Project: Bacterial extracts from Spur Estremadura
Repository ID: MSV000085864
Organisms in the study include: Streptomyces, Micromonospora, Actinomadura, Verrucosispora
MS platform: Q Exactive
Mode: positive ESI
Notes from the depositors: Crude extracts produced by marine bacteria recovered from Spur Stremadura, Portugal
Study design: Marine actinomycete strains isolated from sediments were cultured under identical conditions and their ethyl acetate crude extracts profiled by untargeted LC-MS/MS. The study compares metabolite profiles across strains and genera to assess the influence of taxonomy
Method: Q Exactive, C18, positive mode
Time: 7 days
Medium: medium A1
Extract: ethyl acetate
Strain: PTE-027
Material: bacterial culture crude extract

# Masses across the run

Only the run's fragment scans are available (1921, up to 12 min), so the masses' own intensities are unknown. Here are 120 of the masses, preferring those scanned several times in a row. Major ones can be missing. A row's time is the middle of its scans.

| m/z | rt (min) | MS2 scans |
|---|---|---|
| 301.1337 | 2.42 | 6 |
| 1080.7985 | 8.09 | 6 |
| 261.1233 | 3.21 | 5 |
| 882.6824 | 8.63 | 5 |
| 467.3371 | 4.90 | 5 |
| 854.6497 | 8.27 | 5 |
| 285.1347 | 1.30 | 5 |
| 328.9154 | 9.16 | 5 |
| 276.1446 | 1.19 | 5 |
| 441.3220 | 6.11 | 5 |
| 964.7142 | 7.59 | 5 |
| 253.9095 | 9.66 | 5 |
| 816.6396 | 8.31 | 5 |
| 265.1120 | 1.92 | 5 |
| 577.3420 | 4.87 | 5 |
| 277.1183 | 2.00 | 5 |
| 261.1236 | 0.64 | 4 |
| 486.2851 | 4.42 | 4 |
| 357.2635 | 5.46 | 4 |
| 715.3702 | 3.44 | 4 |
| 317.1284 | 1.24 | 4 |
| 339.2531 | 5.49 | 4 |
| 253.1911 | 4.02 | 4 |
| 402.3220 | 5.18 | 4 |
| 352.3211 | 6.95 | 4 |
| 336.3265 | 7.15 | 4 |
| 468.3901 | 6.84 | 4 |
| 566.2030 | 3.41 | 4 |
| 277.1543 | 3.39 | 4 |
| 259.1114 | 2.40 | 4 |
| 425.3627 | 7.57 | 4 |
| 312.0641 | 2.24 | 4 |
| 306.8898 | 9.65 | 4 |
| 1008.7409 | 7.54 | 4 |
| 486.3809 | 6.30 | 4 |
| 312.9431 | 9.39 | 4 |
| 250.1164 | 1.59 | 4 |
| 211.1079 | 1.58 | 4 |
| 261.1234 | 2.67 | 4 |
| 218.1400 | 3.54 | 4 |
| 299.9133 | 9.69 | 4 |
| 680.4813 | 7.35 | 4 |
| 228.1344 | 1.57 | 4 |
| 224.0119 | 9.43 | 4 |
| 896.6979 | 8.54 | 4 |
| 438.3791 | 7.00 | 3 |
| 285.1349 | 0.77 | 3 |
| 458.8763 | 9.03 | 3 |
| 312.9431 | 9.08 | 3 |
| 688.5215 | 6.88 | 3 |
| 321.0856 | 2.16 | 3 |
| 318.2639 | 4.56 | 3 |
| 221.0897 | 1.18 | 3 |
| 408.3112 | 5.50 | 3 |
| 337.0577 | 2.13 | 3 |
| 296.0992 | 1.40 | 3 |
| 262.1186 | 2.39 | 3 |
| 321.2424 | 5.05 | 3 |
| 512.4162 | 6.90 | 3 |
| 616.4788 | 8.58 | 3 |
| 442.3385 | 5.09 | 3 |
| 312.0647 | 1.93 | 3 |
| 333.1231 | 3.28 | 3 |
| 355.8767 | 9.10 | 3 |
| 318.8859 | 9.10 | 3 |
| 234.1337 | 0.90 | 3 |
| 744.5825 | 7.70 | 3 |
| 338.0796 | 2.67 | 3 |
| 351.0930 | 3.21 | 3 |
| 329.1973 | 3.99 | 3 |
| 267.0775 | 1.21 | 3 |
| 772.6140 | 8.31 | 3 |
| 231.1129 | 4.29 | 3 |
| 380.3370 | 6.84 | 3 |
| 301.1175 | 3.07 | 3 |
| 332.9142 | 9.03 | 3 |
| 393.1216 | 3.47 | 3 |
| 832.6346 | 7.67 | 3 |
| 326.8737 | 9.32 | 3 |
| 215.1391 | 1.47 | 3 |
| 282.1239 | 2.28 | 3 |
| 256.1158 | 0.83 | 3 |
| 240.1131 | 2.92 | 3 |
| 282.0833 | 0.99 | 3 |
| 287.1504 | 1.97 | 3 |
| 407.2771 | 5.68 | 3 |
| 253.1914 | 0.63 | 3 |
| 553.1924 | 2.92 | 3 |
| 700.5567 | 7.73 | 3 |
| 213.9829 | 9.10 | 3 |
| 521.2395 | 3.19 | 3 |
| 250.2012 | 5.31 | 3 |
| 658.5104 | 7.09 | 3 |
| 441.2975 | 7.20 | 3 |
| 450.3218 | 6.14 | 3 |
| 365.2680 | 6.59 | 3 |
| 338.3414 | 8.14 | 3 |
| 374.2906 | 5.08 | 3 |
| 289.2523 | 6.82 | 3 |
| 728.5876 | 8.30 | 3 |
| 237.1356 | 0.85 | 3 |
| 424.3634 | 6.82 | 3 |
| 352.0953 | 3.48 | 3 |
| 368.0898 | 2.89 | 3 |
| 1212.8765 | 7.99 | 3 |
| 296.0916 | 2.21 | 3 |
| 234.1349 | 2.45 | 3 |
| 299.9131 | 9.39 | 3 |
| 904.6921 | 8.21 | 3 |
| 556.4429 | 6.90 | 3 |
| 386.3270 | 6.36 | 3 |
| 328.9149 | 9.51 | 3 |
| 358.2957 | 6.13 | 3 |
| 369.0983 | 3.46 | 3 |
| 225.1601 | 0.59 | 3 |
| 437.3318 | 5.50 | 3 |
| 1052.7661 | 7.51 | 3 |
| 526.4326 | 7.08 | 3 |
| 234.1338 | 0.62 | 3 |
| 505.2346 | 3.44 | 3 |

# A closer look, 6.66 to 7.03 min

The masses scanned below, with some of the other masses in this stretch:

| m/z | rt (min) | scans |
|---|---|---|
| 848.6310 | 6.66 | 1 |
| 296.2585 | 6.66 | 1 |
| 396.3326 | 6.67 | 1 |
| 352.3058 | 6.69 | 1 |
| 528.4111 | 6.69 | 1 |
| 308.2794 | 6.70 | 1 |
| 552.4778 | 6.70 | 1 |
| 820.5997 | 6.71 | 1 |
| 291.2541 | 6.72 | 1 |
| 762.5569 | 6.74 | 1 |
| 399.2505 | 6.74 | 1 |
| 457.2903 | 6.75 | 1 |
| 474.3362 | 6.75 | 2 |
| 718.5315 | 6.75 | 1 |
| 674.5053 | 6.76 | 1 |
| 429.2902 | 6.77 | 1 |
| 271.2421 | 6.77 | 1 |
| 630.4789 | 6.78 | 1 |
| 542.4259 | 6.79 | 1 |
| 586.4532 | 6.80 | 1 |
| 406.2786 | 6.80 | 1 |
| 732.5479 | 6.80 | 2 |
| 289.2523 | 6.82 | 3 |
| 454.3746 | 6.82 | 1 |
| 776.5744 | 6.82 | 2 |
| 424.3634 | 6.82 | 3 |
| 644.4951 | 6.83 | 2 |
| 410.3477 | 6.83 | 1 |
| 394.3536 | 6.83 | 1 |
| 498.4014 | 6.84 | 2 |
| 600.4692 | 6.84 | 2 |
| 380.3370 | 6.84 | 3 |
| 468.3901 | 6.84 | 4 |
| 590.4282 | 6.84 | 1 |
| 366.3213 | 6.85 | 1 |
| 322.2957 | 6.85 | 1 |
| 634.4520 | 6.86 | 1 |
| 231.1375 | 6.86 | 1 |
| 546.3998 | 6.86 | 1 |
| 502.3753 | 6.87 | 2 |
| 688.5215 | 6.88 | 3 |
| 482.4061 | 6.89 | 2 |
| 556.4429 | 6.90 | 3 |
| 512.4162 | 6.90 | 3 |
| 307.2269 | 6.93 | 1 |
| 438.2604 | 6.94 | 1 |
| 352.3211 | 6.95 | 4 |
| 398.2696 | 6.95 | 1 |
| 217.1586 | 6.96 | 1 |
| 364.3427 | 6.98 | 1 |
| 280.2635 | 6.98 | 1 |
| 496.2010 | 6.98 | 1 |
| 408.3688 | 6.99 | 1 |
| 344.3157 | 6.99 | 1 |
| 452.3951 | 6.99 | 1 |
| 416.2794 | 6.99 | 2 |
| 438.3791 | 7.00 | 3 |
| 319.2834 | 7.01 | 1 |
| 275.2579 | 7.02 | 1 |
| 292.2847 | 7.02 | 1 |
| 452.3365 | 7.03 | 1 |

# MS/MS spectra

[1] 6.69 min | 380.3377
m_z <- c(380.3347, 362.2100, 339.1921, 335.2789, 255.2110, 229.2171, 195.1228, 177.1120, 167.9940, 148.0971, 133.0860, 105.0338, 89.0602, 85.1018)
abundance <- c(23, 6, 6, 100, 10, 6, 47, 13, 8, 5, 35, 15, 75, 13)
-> [M+NH4]+ of C20H42O5; a weak lead is 3,6,9,12-Tetraoxatetracosan-1-ol, CCCCCCCCCCCCOCCOCCOCCOCCO or something close to it. This scan alone may not settle the call.
Assigned peaks:
- 85.1018 = C6H13+
- 195.1228 = C8H19O5+
- 335.2789 = C18H39O5+ (C2H7N lost)
- 380.3347 = precursor

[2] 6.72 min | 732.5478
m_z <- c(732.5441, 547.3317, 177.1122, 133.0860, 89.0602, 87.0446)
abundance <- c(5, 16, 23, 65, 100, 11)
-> [M+NH4]+ of C36H74O13; a weak lead is CCCCCCCCCCCCOCCOCCOCCOCCOCCOCCOCCOCCOCCOCCOCCOCCO or something close to it.
Assigned peaks:
- 87.0446 = C4H7O2+
- 89.0602 = C4H9O2+
- 133.0860 = C6H13O3+
- 177.1122 = C8H17O4+
- 547.3317 = C24H51O13+
- 732.5441 = precursor

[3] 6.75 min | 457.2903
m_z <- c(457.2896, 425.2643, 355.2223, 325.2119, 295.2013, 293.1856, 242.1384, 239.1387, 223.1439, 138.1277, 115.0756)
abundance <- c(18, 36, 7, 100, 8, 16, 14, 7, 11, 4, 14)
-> Best ion formula, uncertain: C23H41N2O7+.
Assigned peaks:
- 115.0756 = C6H11O2+
- 138.1277 = C9H16N+
- 223.1439 = C12H19N2O2+
- 239.1387 = C12H19N2O3+
- 242.1384 = C12H20NO4+
- 293.1856 = C16H25N2O3+
- 295.2013 = C16H27N2O3+
- 325.2119 = C17H29N2O4+
- 355.2223 = C18H31N2O5+
- 425.2643 = C22H37N2O6+ (CH4O lost)
- 457.2896 = precursor

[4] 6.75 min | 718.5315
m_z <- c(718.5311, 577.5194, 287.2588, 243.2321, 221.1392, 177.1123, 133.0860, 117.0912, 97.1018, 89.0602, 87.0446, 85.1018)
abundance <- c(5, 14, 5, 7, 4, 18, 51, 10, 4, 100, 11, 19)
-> Ion C35H76NO13+, likely [M+NH4]+ of C35H72O13; structure open.
Ranked candidates for C35H72O13 [M+NH4]+:
- CCCCCCCCCCCOCCOCCOCCOCCOCCOCCOCCOCCOCCOCCOCCOCCO 48%
- not listed 52%
Assigned peaks:
- 85.1018 = C6H13+
- 87.0446 = C4H7O2+
- 89.0602 = C4H9O2+
- 97.1018 = C7H13+
- 117.0912 = C6H13O2+
- 133.0860 = C6H13O3+
- 177.1123 = C8H17O4+
- 221.1392 = C10H21O5+
- 243.2321 = C15H31O2+
- 287.2588 = C17H35O3+
- 718.5311 = precursor

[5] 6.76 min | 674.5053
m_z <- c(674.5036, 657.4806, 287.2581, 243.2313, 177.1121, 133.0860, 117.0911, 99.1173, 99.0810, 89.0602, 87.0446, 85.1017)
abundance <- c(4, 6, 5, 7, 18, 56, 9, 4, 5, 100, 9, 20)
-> [M+NH4]+ of C33H68O12; a weak lead is CCCCCCCCCCCOCCOCCOCCOCCOCCOCCOCCOCCOCCOCCOCCO or something close to it.
Assigned peaks:
- 85.1017 = C6H13+
- 87.0446 = C4H7O2+
- 89.0602 = C4H9O2+
- 99.0810 = C6H11O+
- 99.1173 = C7H15+
- 117.0911 = C6H13O2+
- 133.0860 = C6H13O3+
- 177.1121 = C8H17O4+
- 243.2313 = C15H31O2+
- 287.2581 = C17H35O3+
- 657.4806 = C33H69O12+ (NH3 lost)
- 674.5036 = precursor

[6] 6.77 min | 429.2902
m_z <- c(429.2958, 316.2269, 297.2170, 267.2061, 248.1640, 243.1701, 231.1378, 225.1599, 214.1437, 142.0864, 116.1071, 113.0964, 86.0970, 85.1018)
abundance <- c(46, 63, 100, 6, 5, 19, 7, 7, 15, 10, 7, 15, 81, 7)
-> Low-mass fragments fit 142.0864 C7H12NO2+, 116.1071 C6H14NO+, 113.0964 C7H13O+, 86.0970 C5H12N+, 85.1018 C6H13+. Possible markers: 86.0970 (leucine or isoleucine immonium).

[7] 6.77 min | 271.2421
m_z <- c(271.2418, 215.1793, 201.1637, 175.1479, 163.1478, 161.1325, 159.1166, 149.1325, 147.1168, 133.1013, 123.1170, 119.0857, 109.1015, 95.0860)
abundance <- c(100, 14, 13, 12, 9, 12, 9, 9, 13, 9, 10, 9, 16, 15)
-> Ion formula C20H31+; adduct and structure open.
Assigned peaks:
- 95.0860 = C7H11+
- 109.1015 = C8H13+
- 119.0857 = C9H11+
- 123.1170 = C9H15+
- 133.1013 = C10H13+
- 147.1168 = C11H15+
- 149.1325 = C11H17+
- 159.1166 = C12H15+
- 161.1325 = C12H17+
- 163.1478 = C12H19+
- 175.1479 = C13H19+ (C7H12 lost)
- 201.1637 = C15H21+ (C5H10 lost)
- 215.1793 = C16H23+ (C4H8 lost)
- 271.2418 = precursor

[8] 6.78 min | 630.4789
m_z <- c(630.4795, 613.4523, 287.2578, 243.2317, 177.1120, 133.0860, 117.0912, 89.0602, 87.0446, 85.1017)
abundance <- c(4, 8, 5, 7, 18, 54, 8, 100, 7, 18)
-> [M+NH4]+ of C31H64O11; a weak lead is CCCCCCCCCCCOCCOCCOCCOCCOCCOCCOCCOCCOCCOCCO or something close to it.
Assigned peaks:
- 85.1017 = C6H13+
- 87.0446 = C4H7O2+
- 89.0602 = C4H9O2+
- 117.0912 = C6H13O2+
- 133.0860 = C6H13O3+
- 177.1120 = C8H17O4+
- 243.2317 = C15H31O2+
- 287.2578 = C17H35O3+
- 613.4523 = C31H65O11+ (NH3 lost)
- 630.4795 = precursor

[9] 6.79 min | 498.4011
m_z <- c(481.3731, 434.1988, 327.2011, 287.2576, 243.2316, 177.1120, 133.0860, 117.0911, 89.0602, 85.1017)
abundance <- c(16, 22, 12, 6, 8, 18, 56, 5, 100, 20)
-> [M+NH4]+ of C25H52O8; a weak lead is CCCCCCCCCCCOCCOCCOCCOCCOCCOCCOCCO or something close to it. Class: Organooxygen compounds.
Assigned peaks:
- 85.1017 = C6H13+
- 89.0602 = C4H9O2+
- 117.0911 = C6H13O2+
- 133.0860 = C6H13O3+
- 177.1120 = C8H17O4+
- 243.2316 = C15H31O2+
- 327.2011 = C14H31O8+
- 481.3731 = C25H53O8+ (NH3 lost)

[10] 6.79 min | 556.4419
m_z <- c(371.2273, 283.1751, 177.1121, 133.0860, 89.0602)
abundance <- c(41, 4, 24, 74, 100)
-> [M+NH4]+ of C28H58O9; probably Octaethylene glycol monododecyl ether, CCCCCCCCCCCCOCCOCCOCCOCCOCCOCCOCCOCCO or a near isomer.
Assigned peaks:
- 89.0602 = C4H9O2+
- 133.0860 = C6H13O3+
- 177.1121 = C8H17O4+
- 283.1751 = C12H27O7+
- 371.2273 = C16H35O9+

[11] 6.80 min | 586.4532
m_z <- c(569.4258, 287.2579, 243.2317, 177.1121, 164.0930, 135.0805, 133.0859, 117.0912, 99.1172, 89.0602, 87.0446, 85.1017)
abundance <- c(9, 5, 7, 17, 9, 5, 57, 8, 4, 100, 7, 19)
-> [M+NH4]+ of C29H60O10; a weak lead is CCCCCCCCCCCOCCOCCOCCOCCOCCOCCOCCOCCOCCO or something close to it.
Assigned peaks:
- 85.1017 = C6H13+
- 87.0446 = C4H7O2+
- 89.0602 = C4H9O2+
- 99.1172 = C7H15+
- 117.0912 = C6H13O2+
- 133.0859 = C6H13O3+
- 135.0805 = C9H11O+
- 177.1121 = C8H17O4+
- 243.2317 = C15H31O2+
- 287.2579 = C17H35O3+
- 569.4258 = C29H61O10+ (NH3 lost)

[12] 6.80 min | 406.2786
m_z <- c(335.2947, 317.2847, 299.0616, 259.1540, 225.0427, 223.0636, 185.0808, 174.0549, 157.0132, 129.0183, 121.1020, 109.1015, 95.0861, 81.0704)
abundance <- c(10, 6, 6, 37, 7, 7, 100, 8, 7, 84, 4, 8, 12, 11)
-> [M+NH4]+ of C20H36O7; a weak lead is CCCCCCOC(=O)C(O)(CC(=O)OCCCC)CC(=O)OCCCC or something close to it.
Ranked candidates for C20H36O7 [M+NH4]+:
- CCCCCCOC(=O)C(O)(CC(=O)OCCCC)CC(=O)OCCCC 8%
- CCCCCCOC(=O)CC(O)(CC(=O)OCCCC)C(=O)OCCCC (in silico) 4%
- not listed 88%
Assigned peaks:
- 81.0704 = C6H9+
- 95.0861 = C7H11+
- 109.1015 = C8H13+
- 121.1020 = C9H13+
- 129.0183 = C5H5O4+
- 157.0132 = C6H5O5+
- 174.0549 = C10H8NO2+
- 185.0808 = C9H13O4+
- 259.1540 = C13H23O5+

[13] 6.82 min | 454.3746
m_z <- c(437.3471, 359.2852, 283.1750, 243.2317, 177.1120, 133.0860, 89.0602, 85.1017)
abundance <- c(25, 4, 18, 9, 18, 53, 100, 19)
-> [M+NH4]+ of C23H48O7; a weak lead is CCCCCCCCCCCOCCOCCOCCOCCOCCOCCO or something close to it.
Assigned peaks:
- 85.1017 = C6H13+
- 89.0602 = C4H9O2+
- 133.0860 = C6H13O3+
- 177.1120 = C8H17O4+
- 243.2317 = C15H31O2+
- 283.1750 = C12H27O7+
- 437.3471 = C23H49O7+ (NH3 lost)

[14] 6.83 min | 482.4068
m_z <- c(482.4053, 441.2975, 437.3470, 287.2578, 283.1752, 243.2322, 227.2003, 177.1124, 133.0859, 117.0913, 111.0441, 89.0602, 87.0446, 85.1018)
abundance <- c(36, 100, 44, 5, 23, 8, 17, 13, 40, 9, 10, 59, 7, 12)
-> Ion C25H56NO7+, likely [M+NH4]+ of C25H52O7; structure open.
Ranked candidates for C25H52O7 [M+NH4]+:
- CCCCCCCCCCCCCOCCOCCOCCOCCOCCOCCO 22%
- CCCCCCCCCCCC(C)OCCOCCOCCOCCOCCOCCO (in silico) 6%
- not listed 72%
Assigned peaks:
- 85.1018 = C6H13+
- 87.0446 = C4H7O2+
- 111.0441 = C6H7O2+
- 117.0913 = C6H13O2+
- 227.2003 = C14H27O2+
- 243.2322 = C15H31O2+
- 283.1752 = C12H27O7+
- 437.3470 = C23H49O7+ (C2H7N lost)
- 482.4053 = precursor

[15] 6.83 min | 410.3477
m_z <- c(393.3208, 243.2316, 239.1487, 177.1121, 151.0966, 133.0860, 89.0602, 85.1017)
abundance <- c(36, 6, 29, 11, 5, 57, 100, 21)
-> [M+NH4]+ of C21H44O6; a weak lead is 2-[2-[2-[2-(2-undecoxyethoxy)ethoxy]ethoxy]ethoxy]ethanol, CCCCCCCCCCCOCCOCCOCCOCCOCCO or something close to it. Class: Organooxygen compounds.
Assigned peaks:
- 85.1017 = C6H13+
- 151.0966 = C6H15O4+
- 239.1487 = C10H23O6+
- 393.3208 = C21H45O6+ (NH3 lost)

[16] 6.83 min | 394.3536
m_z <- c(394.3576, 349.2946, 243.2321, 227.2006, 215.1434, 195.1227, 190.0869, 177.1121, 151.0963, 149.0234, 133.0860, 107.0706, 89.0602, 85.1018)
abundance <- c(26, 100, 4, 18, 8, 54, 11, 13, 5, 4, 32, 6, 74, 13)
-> [M+NH4]+ of C21H44O5; a weak lead is 2-[2-[2-(2-tridecoxyethoxy)ethoxy]ethoxy]ethanol, CCCCCCCCCCCCCOCCOCCOCCOCCO or something close to it.
Ranked candidates for C21H44O5 [M+NH4]+:
- 2-[2-[2-(2-tridecoxyethoxy)ethoxy]ethoxy]ethanol, CCCCCCCCCCCCCOCCOCCOCCOCCO 41%
- not listed 59%
Assigned peaks:
- 85.1018 = C6H13+
- 107.0706 = C4H11O3+
- 151.0963 = C6H15O4+
- 195.1227 = C8H19O5+
- 349.2946 = C19H41O5+ (C2H7N lost)

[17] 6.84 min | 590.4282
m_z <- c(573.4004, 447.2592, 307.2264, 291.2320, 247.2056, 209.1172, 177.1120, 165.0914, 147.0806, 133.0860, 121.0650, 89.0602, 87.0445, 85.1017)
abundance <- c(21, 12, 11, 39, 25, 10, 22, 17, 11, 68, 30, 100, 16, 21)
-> [M+NH4]+ of C31H56O9; a weak lead is CCCCCCCCCc1ccc(OCCOCCOCCOCCOCCOCCOCCOCCO)cc1 or something close to it.
Ranked candidates for C31H56O9 [M+NH4]+:
- CCCCCCCCCc1ccc(OCCOCCOCCOCCOCCOCCOCCOCCO)cc1 30%
- CCCCCCC(C)(C)c1ccc(OCCOCCOCCOCCOCCOCCOCCOCCO)cc1 20%
- not listed 50%
Assigned peaks:
- 85.1017 = C6H13+
- 87.0445 = C4H7O2+
- 121.0650 = C8H9O+
- 147.0806 = C10H11O+
- 165.0914 = C10H13O2+
- 209.1172 = C12H17O3+
- 247.2056 = C17H27O+
- 291.2320 = C19H31O2+
- 307.2264 = C19H31O3+
- 447.2592 = C22H39O9+
- 573.4004 = C31H57O9+ (NH3 lost)

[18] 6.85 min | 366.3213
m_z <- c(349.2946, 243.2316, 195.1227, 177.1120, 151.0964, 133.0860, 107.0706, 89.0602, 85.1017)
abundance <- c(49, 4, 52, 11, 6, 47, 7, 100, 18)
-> Ion C19H44NO5+, likely [M+NH4]+ of C19H40O5; structure open.
Ranked candidates for C19H40O5 [M+NH4]+:
- 2-[2-[2-(2-undecoxyethoxy)ethoxy]ethoxy]ethanol, CCCCCCCCCCCOCCOCCOCCOCCO 49%
- not listed 51%
Assigned peaks:
- 85.1017 = C6H13+
- 107.0706 = C4H11O3+
- 151.0964 = C6H15O4+
- 195.1227 = C8H19O5+
- 349.2946 = C19H41O5+ (NH3 lost)

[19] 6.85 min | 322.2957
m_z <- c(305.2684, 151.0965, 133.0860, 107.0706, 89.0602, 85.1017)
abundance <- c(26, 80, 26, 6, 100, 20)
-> [M+NH4]+ of C17H36O4; a weak lead is 2-[2-(2-undecoxyethoxy)ethoxy]ethanol, CCCCCCCCCCCOCCOCCOCCO or something close to it.
Assigned peaks:
- 85.1017 = C6H13+
- 107.0706 = C4H11O3+
- 151.0965 = C6H15O4+
- 305.2684 = C17H37O4+ (NH3 lost)

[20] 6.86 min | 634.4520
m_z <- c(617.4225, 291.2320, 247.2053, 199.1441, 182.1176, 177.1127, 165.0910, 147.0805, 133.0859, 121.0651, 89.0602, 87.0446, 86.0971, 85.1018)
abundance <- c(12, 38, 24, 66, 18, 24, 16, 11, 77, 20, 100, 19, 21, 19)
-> Ion formula C33H64NO10+; adduct and structure open. Class: Phenol ethers.
Assigned peaks:
- 85.1018 = C6H13+
- 87.0446 = C4H7O2+
- 89.0602 = C4H9O2+
- 121.0651 = C8H9O+
- 133.0859 = C6H13O3+
- 147.0805 = C10H11O+
- 165.0910 = C10H13O2+
- 177.1127 = C8H17O4+
- 182.1176 = C10H16NO2+
- 247.2053 = C17H27O+
- 291.2320 = C19H31O2+

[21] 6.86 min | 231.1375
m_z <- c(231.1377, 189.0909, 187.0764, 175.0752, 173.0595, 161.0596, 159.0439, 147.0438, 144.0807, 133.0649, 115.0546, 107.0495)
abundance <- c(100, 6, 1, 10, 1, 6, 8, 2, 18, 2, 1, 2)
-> Ion C15H19O2+, likely [M+H]+ of C15H18O2; structure open.
Ranked candidates for C15H18O2 [M+H]+:
- 3-hexylchromen-2-one, CCCCCCc1cc2ccccc2oc1=O 44%
- not listed 56%
Assigned peaks:
- 107.0495 = C7H7O+
- 115.0546 = C9H7+
- 133.0649 = C9H9O+ (C6H10O lost)
- 147.0438 = C9H7O2+ (C6H12 lost)
- 159.0439 = C10H7O2+ (C5H12 lost)
- 161.0596 = C10H9O2+ (C5H10 lost)
- 173.0595 = C11H9O2+ (C4H10 lost)
- 175.0752 = C11H11O2+ (C4H8 lost)
- 187.0764 = C12H11O2+ (C3H8 lost)
- 189.0909 = C12H13O2+ (C3H6 lost)
- 231.1377 = precursor

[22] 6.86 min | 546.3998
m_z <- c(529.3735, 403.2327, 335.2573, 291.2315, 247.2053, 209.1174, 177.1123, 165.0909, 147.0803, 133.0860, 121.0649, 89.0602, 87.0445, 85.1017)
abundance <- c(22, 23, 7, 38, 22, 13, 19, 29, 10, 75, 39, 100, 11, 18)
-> [M+NH4]+ of C29H52O8; a weak lead is CCCCCCCCCc1ccc(OCCOCCOCCOCCOCCOCCOCCO)cc1 or something close to it.
Ranked candidates for C29H52O8 [M+NH4]+:
- CCCCCCCCCc1ccc(OCCOCCOCCOCCOCCOCCOCCO)cc1 22%
- CCCCCCC(C)(C)c1ccc(OCCOCCOCCOCCOCCOCCOCCO)cc1 18%
- not listed 60%
Assigned peaks:
- 85.1017 = C6H13+
- 87.0445 = C4H7O2+
- 121.0649 = C8H9O+
- 147.0803 = C10H11O+
- 165.0909 = C10H13O2+
- 209.1174 = C12H17O3+
- 247.2053 = C17H27O+
- 291.2315 = C19H31O2+
- 403.2327 = C20H35O8+
- 529.3735 = C29H53O8+ (NH3 lost)

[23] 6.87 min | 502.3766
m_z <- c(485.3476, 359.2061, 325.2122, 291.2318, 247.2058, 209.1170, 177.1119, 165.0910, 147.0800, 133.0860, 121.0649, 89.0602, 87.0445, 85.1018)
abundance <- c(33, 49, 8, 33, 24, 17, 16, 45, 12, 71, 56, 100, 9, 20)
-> Ion C27H52NO7+, likely [M+NH4]+ of C27H48O7; structure open. Class: Benzene and substituted derivatives.
Ranked candidates for C27H48O7 [M+NH4]+:
- CCCCCCC(C)(C)c1ccc(OCCOCCOCCOCCOCCOCCO)cc1 21%
- CCCCCCCCCc1ccc(OCCOCCOCCOCCOCCOCCO)cc1 14%
- not listed 65%
Assigned peaks:
- 85.1018 = C6H13+
- 87.0445 = C4H7O2+
- 121.0649 = C8H9O+
- 147.0800 = C10H11O+
- 165.0910 = C10H13O2+
- 209.1170 = C12H17O3+
- 247.2058 = C17H27O+
- 359.2061 = C18H31O7+
- 485.3476 = C27H49O7+ (NH3 lost)

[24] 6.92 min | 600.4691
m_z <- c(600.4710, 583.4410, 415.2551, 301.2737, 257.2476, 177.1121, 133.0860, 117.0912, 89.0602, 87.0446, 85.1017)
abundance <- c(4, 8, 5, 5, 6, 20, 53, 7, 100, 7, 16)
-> [M+NH4]+ of C30H62O10; a weak lead is CCCCCCCCCCOCC(C)OCC(C)OCCOCCOCCOCCOCCOCCOCCO or something close to it.
Assigned peaks:
- 85.1017 = C6H13+
- 87.0446 = C4H7O2+
- 89.0602 = C4H9O2+
- 117.0912 = C6H13O2+
- 133.0860 = C6H13O3+
- 177.1121 = C8H17O4+
- 257.2476 = C16H33O2+
- 301.2737 = C18H37O3+
- 415.2551 = C18H39O10+
- 583.4410 = C30H63O10+ (NH3 lost)
- 600.4710 = precursor

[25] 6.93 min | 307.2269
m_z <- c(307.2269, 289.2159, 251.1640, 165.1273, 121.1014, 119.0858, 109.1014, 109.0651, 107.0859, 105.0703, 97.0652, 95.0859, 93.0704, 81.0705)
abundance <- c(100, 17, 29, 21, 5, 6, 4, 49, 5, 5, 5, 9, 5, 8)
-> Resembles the [M+H]+ spectrum of FA 18:3 (m/z 279.2319); the precursor differs by +CO. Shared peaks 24, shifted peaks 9. So [M+H]+ of C19H30O3. Treat the relationship as a lead only.
Assigned peaks:
- 81.0705 = C6H9+
- 93.0704 = C7H9+
- 95.0859 = C7H11+
- 97.0652 = C6H9O+
- 105.0703 = C8H9+
- 107.0859 = C8H11+
- 109.0651 = C7H9O+
- 109.1014 = C8H13+
- 119.0858 = C9H11+
- 121.1014 = C9H13+
- 165.1273 = C11H17O+
- 251.1640 = C15H23O3+ (C4H8 lost)
- 289.2159 = C19H29O2+ (H2O lost)
- 307.2269 = precursor

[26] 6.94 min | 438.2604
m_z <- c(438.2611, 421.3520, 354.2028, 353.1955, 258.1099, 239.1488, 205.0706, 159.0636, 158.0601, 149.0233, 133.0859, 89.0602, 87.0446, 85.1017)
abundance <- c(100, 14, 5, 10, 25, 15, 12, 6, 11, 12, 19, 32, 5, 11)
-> [M+Na]+ of C25H37NO4; best candidate, uncertain: Piericidin-A1-CD, CC=C(C)C(O)C(C)C=C(C)C=CCC(C)=CCc1[nH]c(OC)c(OC)c(=O)c1C. This scan alone may not settle the call.
Ranked candidates for C25H37NO4 [M+Na]+:
- Piericidin-A1-CD, CC=C(C)C(O)C(C)C=C(C)C=CCC(C)=CCc1[nH]c(OC)c(OC)c(=O)c1C 64%
- CC=C(C)C(O)C(C)C=CC(C)=CCC(C)=CCc1[nH]c(OC)c(OC)c(=O)c1C 7%
- CC=CC(OC)C(C)C=C(C)C=CCC(C)=CCc1[nH]c(OC)c(OC)c(=O)c1C 4%
- not listed 25%
Assigned peaks:
- 85.1017 = C6H13+
- 87.0446 = C4H7O2+
- 149.0233 = C8H5O3+
- 158.0601 = C10H8NO+
- 159.0636 = C5H12NaO4+
- 205.0706 = C9H12NNaO3+•
- 258.1099 = C13H17NNaO3+
- 353.1955 = C20H28NNaO3+•
- 354.2028 = C20H29NNaO3+ (C5H8O lost)
- 438.2611 = precursor

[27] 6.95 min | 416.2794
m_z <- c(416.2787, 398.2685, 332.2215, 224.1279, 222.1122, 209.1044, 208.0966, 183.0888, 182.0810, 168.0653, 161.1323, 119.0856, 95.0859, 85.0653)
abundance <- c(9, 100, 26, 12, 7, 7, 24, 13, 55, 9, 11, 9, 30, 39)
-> Comes out with scan 26, and together they fit one molecule, C25H37NO4, as [M+Na]+ there and [M+H]+ here. Formula C25H37NO4, ion [M+H]+. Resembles Piericidin-A1-CD ([nH]1c(CC=C(C)CC=CC(C)=CC(C)C(O)C(C)=CC)c(C)c(=O)c(OC)c1OC) but not peak for peak; possibly an isomer.
Assigned peaks:
- 119.0856 = C9H11+
- 161.1323 = C12H17+
- 168.0653 = C8H10NO3+
- 182.0810 = C9H12NO3+
- 208.0966 = C11H14NO3+
- 222.1122 = C12H16NO3+
- 224.1279 = C12H18NO3+
- 332.2215 = C20H30NO3+ (C5H8O lost)
- 398.2685 = C25H36NO3+ (H2O lost)
- 416.2787 = precursor

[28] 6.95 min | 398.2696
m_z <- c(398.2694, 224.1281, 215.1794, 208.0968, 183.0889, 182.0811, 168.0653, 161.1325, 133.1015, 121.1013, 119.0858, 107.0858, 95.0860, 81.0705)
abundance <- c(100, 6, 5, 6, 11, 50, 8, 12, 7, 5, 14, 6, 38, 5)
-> [M+H-H2O]+ of C25H37NO4; probably Piericidin-A1-CD, CC=C(C)C(O)C(C)C=C(C)C=CCC(C)=CCc1[nH]c(OC)c(OC)c(=O)c1C or a near isomer.
Ranked candidates:
- Piericidin-A1-CD, CC=C(C)C(O)C(C)C=C(C)C=CCC(C)=CCc1[nH]c(OC)c(OC)c(=O)c1C as [M+H-H2O]+ 34%
- CC=C(C)C(O)C(C)C=CC(C)=CCC(C)=CCc1[nH]c(OC)c(OC)c(=O)c1C as [M+H-H2O]+ 8%
- COc1[nH]c(CC=C(C)CC=CC(C)=CC(C)C=C(C)C(C)O)c(C)c(=O)c1OC as [M+H-H2O]+ 7%
- COc1[nH]c(CC=C(C)CC=CC(C)=CC(C)C=CC(C)OC)c(C)c(=O)c1OC as [M+H-H2O]+ 6%
- CC=C(C)C=C(C)C=C(C)C=CCC(C)=CCc1[nH]c(OC)c(OC)c(=O)c1C as [M+H]+ (in silico) 3%
- not listed 42%
Assigned peaks:
- 81.0705 = C6H9+
- 95.0860 = C7H11+
- 107.0858 = C8H11+
- 119.0858 = C9H11+
- 121.1013 = C9H13+
- 133.1015 = C10H13+
- 161.1325 = C12H17+
- 168.0653 = C8H10NO3+
- 182.0811 = C9H12NO3+
- 183.0889 = C9H13NO3+•
- 208.0968 = C11H14NO3+
- 215.1794 = C16H23+
- 224.1281 = C12H18NO3+
- 398.2694 = precursor

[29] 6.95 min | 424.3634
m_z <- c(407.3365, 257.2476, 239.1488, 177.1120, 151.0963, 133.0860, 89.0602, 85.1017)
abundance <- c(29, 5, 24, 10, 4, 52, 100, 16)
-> [M+NH4]+ of C22H46O6; a weak lead is Laureth-5, CCCCCCCCCCCCOCCOCCOCCOCCOCCO or something close to it.
Assigned peaks:
- 85.1017 = C6H13+
- 151.0963 = C6H15O4+
- 239.1488 = C10H23O6+
- 407.3365 = C22H47O6+ (NH3 lost)

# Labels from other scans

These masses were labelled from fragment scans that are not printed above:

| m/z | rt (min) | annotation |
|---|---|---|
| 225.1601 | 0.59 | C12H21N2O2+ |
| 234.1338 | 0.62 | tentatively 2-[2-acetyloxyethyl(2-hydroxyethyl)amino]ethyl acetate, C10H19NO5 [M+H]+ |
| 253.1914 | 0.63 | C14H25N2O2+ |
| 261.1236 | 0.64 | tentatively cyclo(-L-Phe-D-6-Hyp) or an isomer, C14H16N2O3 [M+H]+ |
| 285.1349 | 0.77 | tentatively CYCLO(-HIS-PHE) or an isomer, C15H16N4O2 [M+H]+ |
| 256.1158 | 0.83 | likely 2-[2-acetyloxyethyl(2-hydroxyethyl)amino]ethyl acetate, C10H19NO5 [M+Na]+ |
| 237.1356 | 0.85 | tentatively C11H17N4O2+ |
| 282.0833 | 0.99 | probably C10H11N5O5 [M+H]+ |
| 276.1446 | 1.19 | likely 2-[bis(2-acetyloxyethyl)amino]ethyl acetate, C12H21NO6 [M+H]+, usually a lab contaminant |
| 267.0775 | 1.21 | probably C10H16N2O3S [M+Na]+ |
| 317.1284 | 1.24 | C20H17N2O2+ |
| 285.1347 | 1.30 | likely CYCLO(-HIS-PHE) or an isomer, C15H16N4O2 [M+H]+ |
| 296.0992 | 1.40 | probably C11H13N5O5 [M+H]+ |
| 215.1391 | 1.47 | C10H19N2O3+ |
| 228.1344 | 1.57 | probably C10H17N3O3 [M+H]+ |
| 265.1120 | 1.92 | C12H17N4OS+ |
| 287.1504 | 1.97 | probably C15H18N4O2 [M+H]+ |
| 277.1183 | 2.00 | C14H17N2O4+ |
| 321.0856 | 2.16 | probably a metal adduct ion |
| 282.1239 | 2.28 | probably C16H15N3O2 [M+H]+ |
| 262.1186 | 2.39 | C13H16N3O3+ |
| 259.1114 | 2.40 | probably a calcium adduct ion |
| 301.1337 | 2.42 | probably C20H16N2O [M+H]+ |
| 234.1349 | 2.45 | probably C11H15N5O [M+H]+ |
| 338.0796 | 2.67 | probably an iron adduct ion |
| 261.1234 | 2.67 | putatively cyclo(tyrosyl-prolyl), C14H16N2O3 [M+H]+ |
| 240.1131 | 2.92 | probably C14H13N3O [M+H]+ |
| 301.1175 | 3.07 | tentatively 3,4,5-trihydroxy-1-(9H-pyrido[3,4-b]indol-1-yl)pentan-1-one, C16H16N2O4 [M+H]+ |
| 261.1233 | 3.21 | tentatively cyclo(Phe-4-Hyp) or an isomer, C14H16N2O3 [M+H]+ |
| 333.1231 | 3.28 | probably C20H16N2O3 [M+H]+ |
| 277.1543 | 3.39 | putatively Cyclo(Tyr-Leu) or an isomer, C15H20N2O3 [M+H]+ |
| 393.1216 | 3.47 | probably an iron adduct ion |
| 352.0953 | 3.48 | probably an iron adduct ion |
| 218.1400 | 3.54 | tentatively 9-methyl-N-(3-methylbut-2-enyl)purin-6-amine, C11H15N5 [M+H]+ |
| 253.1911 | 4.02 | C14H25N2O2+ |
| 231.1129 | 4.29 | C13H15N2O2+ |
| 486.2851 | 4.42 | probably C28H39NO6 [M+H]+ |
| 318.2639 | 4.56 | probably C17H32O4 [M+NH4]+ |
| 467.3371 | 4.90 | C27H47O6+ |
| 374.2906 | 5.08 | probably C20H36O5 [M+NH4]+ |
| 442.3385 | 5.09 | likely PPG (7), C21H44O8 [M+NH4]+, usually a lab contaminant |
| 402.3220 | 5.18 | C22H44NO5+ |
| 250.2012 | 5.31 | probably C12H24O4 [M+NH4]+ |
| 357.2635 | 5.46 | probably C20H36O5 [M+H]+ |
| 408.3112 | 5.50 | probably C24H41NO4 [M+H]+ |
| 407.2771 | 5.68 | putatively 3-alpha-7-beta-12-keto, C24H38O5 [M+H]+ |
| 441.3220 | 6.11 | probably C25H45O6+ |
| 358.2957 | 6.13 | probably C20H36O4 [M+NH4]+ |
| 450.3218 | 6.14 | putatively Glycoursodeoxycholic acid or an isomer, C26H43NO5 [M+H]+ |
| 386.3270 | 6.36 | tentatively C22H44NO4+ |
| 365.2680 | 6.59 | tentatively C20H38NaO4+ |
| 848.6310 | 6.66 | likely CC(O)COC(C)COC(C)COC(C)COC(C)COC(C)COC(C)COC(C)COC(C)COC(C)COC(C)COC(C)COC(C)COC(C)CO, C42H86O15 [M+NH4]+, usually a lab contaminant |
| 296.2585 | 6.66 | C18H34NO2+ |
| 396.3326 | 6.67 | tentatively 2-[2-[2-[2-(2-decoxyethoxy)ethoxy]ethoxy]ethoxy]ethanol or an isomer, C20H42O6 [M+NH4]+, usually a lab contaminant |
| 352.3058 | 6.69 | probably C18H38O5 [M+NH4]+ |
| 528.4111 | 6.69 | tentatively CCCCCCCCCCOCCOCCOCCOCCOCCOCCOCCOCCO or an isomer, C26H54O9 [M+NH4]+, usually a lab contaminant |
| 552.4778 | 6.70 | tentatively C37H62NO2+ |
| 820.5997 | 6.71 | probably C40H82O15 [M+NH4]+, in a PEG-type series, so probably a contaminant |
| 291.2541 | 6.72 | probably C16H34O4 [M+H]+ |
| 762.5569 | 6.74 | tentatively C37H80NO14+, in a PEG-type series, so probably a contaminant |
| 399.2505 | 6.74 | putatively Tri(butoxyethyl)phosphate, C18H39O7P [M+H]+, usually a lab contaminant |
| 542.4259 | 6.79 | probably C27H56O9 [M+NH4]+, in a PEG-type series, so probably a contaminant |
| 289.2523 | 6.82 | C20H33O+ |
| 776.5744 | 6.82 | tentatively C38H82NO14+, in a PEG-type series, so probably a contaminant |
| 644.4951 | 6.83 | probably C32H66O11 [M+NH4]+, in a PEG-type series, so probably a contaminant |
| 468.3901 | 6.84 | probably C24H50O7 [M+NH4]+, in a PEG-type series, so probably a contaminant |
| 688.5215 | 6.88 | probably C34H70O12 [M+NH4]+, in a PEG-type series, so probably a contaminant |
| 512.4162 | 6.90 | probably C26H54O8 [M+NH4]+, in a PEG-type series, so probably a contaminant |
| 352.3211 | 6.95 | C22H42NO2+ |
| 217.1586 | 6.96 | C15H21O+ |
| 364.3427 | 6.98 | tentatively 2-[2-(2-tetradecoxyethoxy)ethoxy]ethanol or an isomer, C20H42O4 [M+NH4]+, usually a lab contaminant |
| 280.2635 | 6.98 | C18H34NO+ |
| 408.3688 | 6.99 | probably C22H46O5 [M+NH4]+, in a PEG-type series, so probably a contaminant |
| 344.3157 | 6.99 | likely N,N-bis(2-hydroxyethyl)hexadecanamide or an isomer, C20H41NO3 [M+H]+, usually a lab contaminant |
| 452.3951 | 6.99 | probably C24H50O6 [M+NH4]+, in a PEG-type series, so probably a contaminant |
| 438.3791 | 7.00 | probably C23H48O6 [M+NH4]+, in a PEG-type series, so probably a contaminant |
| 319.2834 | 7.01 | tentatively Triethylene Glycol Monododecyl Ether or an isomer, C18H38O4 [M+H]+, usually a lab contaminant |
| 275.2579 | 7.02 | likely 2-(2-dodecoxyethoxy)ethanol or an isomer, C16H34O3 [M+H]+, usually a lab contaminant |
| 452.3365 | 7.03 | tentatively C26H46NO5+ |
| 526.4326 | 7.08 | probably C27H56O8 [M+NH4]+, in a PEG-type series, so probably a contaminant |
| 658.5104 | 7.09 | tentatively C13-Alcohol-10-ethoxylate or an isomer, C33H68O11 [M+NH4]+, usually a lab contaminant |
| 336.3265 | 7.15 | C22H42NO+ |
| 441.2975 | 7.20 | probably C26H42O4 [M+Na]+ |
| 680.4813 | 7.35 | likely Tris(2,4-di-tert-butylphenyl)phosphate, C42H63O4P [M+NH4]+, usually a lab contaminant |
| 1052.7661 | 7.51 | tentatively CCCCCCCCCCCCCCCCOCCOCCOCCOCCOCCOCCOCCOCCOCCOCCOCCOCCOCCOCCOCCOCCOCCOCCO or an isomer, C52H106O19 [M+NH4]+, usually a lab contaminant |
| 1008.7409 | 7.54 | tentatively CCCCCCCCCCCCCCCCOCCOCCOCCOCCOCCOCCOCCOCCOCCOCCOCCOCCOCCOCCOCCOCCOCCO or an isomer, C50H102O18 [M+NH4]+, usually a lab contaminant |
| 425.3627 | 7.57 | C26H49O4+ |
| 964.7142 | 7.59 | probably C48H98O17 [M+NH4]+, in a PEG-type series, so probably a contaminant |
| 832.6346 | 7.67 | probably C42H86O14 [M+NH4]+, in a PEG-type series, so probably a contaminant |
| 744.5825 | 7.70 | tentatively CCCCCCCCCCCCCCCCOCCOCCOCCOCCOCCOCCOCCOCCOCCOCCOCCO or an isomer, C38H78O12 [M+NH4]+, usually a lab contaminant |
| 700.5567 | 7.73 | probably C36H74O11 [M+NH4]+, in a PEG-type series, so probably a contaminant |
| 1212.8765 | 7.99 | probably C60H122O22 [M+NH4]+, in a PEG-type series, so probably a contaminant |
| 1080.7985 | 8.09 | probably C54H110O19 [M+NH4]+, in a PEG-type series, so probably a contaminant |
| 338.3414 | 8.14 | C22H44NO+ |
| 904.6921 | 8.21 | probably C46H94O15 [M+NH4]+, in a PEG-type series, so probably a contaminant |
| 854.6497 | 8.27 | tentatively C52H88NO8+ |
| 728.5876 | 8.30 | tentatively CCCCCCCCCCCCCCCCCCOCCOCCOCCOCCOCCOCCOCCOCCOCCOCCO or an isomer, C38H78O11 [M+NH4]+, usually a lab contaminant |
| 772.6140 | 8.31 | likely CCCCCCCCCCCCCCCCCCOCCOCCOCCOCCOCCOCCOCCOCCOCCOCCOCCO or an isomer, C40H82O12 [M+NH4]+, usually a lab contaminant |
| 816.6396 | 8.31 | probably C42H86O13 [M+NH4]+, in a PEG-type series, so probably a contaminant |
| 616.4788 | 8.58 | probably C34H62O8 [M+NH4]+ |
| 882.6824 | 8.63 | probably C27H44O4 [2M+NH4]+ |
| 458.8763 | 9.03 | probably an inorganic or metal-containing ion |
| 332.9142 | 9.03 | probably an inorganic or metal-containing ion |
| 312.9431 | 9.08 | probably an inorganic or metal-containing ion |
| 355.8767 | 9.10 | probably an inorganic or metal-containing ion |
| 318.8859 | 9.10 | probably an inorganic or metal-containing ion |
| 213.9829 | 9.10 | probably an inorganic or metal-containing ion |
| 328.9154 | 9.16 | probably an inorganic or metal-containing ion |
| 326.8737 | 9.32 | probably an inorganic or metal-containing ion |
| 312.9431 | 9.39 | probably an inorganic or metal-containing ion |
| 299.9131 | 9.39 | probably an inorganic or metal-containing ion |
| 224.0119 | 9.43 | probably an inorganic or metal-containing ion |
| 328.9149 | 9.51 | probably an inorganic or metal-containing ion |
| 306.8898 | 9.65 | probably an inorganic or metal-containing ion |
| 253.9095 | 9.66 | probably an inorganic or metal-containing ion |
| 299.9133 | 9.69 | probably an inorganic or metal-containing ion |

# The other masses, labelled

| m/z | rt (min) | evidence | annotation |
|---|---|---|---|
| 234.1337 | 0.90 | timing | probably [M+H]+ of the molecule that gives 256.1158 (C10H19NO5) |
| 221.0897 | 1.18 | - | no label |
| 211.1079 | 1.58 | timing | probably [M+H-NH3]+ of the molecule that gives 228.1344 (C10H17N3O3) |
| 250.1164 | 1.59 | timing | probably [M+Na]+ of the molecule that gives 228.1344 (C10H17N3O3) |
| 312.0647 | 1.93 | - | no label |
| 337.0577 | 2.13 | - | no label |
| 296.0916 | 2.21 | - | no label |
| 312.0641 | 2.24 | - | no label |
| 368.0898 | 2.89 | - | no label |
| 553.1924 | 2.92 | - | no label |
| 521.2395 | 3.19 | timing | probably [2M+H]+ of the molecule that gives 261.1233 (tentatively cyclo(Phe-4-Hyp) or an isomer) |
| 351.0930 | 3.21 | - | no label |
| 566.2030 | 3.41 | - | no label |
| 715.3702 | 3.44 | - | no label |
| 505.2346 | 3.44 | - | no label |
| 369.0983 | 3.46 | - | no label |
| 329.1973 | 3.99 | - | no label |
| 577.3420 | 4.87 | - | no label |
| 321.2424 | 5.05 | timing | probably [M+H-2H2O]+ of the molecule that gives 374.2906 (C20H36O5) |
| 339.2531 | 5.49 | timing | probably [M+H-H2O]+ of the molecule that gives 357.2635 (C20H36O5) |
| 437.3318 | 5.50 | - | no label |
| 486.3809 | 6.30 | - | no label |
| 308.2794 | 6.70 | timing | probably [M+NH4]+ of the molecule that gives 291.2541 (C16H34O4) |
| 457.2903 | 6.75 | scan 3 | tentatively C23H41N2O7+ |
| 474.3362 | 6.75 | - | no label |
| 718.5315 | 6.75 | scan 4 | probably C35H72O13 [M+NH4]+, in a PEG-type series, so probably a contaminant |
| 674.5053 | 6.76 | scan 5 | tentatively CCCCCCCCCCCOCCOCCOCCOCCOCCOCCOCCOCCOCCOCCOCCO or an isomer, C33H68O12 [M+NH4]+, usually a lab contaminant |
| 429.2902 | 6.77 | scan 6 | no label |
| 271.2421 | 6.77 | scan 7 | C20H31+ |
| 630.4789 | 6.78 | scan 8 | tentatively CCCCCCCCCCCOCCOCCOCCOCCOCCOCCOCCOCCOCCOCCO or an isomer, C31H64O11 [M+NH4]+, usually a lab contaminant |
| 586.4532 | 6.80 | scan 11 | tentatively CCCCCCCCCCCOCCOCCOCCOCCOCCOCCOCCOCCOCCO or an isomer, C29H60O10 [M+NH4]+, usually a lab contaminant |
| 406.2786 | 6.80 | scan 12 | tentatively CCCCCCOC(=O)C(O)(CC(=O)OCCCC)CC(=O)OCCCC or an isomer, C20H36O7 [M+NH4]+, usually a lab contaminant |
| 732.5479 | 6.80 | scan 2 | tentatively CCCCCCCCCCCCOCCOCCOCCOCCOCCOCCOCCOCCOCCOCCOCCOCCO or an isomer, C36H74O13 [M+NH4]+, usually a lab contaminant |
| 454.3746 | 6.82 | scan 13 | tentatively CCCCCCCCCCCOCCOCCOCCOCCOCCOCCO or an isomer, C23H48O7 [M+NH4]+, usually a lab contaminant |
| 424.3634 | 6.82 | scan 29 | tentatively Laureth-5 or an isomer, C22H46O6 [M+NH4]+, usually a lab contaminant |
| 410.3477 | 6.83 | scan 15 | tentatively 2-[2-[2-[2-(2-undecoxyethoxy)ethoxy]ethoxy]ethoxy]ethanol or an isomer, C21H44O6 [M+NH4]+, usually a lab contaminant |
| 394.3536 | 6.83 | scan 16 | tentatively 2-[2-[2-(2-tridecoxyethoxy)ethoxy]ethoxy]ethanol or an isomer, C21H44O5 [M+NH4]+, usually a lab contaminant |
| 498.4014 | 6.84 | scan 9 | tentatively CCCCCCCCCCCOCCOCCOCCOCCOCCOCCOCCO or an isomer, C25H52O8 [M+NH4]+, usually a lab contaminant |
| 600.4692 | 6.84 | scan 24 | tentatively CCCCCCCCCCOCC(C)OCC(C)OCCOCCOCCOCCOCCOCCOCCO or an isomer, C30H62O10 [M+NH4]+, usually a lab contaminant |
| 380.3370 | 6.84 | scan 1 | tentatively 3,6,9,12-Tetraoxatetracosan-1-ol or an isomer, C20H42O5 [M+NH4]+, usually a lab contaminant |
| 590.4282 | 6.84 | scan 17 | tentatively CCCCCCCCCc1ccc(OCCOCCOCCOCCOCCOCCOCCOCCO)cc1 or an isomer, C31H56O9 [M+NH4]+, usually a lab contaminant |
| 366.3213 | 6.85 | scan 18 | probably C19H40O5 [M+NH4]+, in a PEG-type series, so probably a contaminant |
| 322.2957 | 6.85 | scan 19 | tentatively 2-[2-(2-undecoxyethoxy)ethoxy]ethanol or an isomer, C17H36O4 [M+NH4]+, usually a lab contaminant |
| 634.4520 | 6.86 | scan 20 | C33H64NO10+ |
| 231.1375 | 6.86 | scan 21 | probably C15H18O2 [M+H]+ |
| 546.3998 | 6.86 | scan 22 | tentatively CCCCCCCCCc1ccc(OCCOCCOCCOCCOCCOCCOCCO)cc1 or an isomer, C29H52O8 [M+NH4]+, usually a lab contaminant |
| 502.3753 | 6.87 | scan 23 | probably C27H48O7 [M+NH4]+ |
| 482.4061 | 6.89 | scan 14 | probably C25H52O7 [M+NH4]+, in a PEG-type series, so probably a contaminant |
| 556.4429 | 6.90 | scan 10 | likely Octaethylene glycol monododecyl ether or an isomer, C28H58O9 [M+NH4]+, usually a lab contaminant |
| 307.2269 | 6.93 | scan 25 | probably C19H30O3 [M+H]+ |
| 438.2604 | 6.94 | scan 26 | tentatively Piericidin-A1-CD, C25H37NO4 [M+Na]+ |
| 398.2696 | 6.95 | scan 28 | likely Piericidin-A1-CD or an isomer, C25H37NO4 [M+H-H2O]+ |
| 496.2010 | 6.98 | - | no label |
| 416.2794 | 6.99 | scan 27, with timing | probably [M+H]+ of the molecule that gives 398.2696 (likely Piericidin-A1-CD or an isomer) |
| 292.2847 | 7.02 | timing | probably [M+NH4]+ of the molecule that gives 275.2579 (likely 2-(2-dodecoxyethoxy)ethanol or an isomer), usually a lab contaminant |
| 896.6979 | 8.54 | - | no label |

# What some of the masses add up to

- At 0.83 min, 2 masses probably come from one molecule, likely 2-[2-acetyloxyethyl(2-hydroxyethyl)amino]ethyl acetate (C10H19NO5): 256.1158 [M+Na]+ and 234.1337 [M+H]+.
- At 1.57 min, 3 masses probably come from one molecule, C10H17N3O3: 228.1344 [M+H]+, 250.1164 [M+Na]+ and 211.1079 [M+H-NH3]+.
- At 3.21 min, 2 masses probably come from one molecule, tentatively cyclo(Phe-4-Hyp) or an isomer (C14H16N2O3): 261.1233 [M+H]+ and 521.2395 [2M+H]+.
- At 5.08 min, 2 masses probably come from one molecule, C20H36O5: 374.2906 [M+NH4]+ and 321.2424 [M+H-2H2O]+.
- At 5.46 min, 2 masses probably come from one molecule, C20H36O5: 357.2635 [M+H]+ and 339.2531 [M+H-H2O]+.
- At 6.72 min, 2 masses probably come from one molecule, C16H34O4: 291.2541 [M+H]+ and 308.2794 [M+NH4]+.
- At 6.95 min, 2 masses probably come from one molecule, likely Piericidin-A1-CD or an isomer (C25H37NO4): 398.2696 [M+H-H2O]+ and 416.2794 [M+H]+.
- At 7.02 min, 2 masses probably come from one molecule, likely 2-(2-dodecoxyethoxy)ethanol or an isomer (C16H34O3), usually a lab contaminant: 275.2579 [M+H]+ and 292.2847 [M+NH4]+.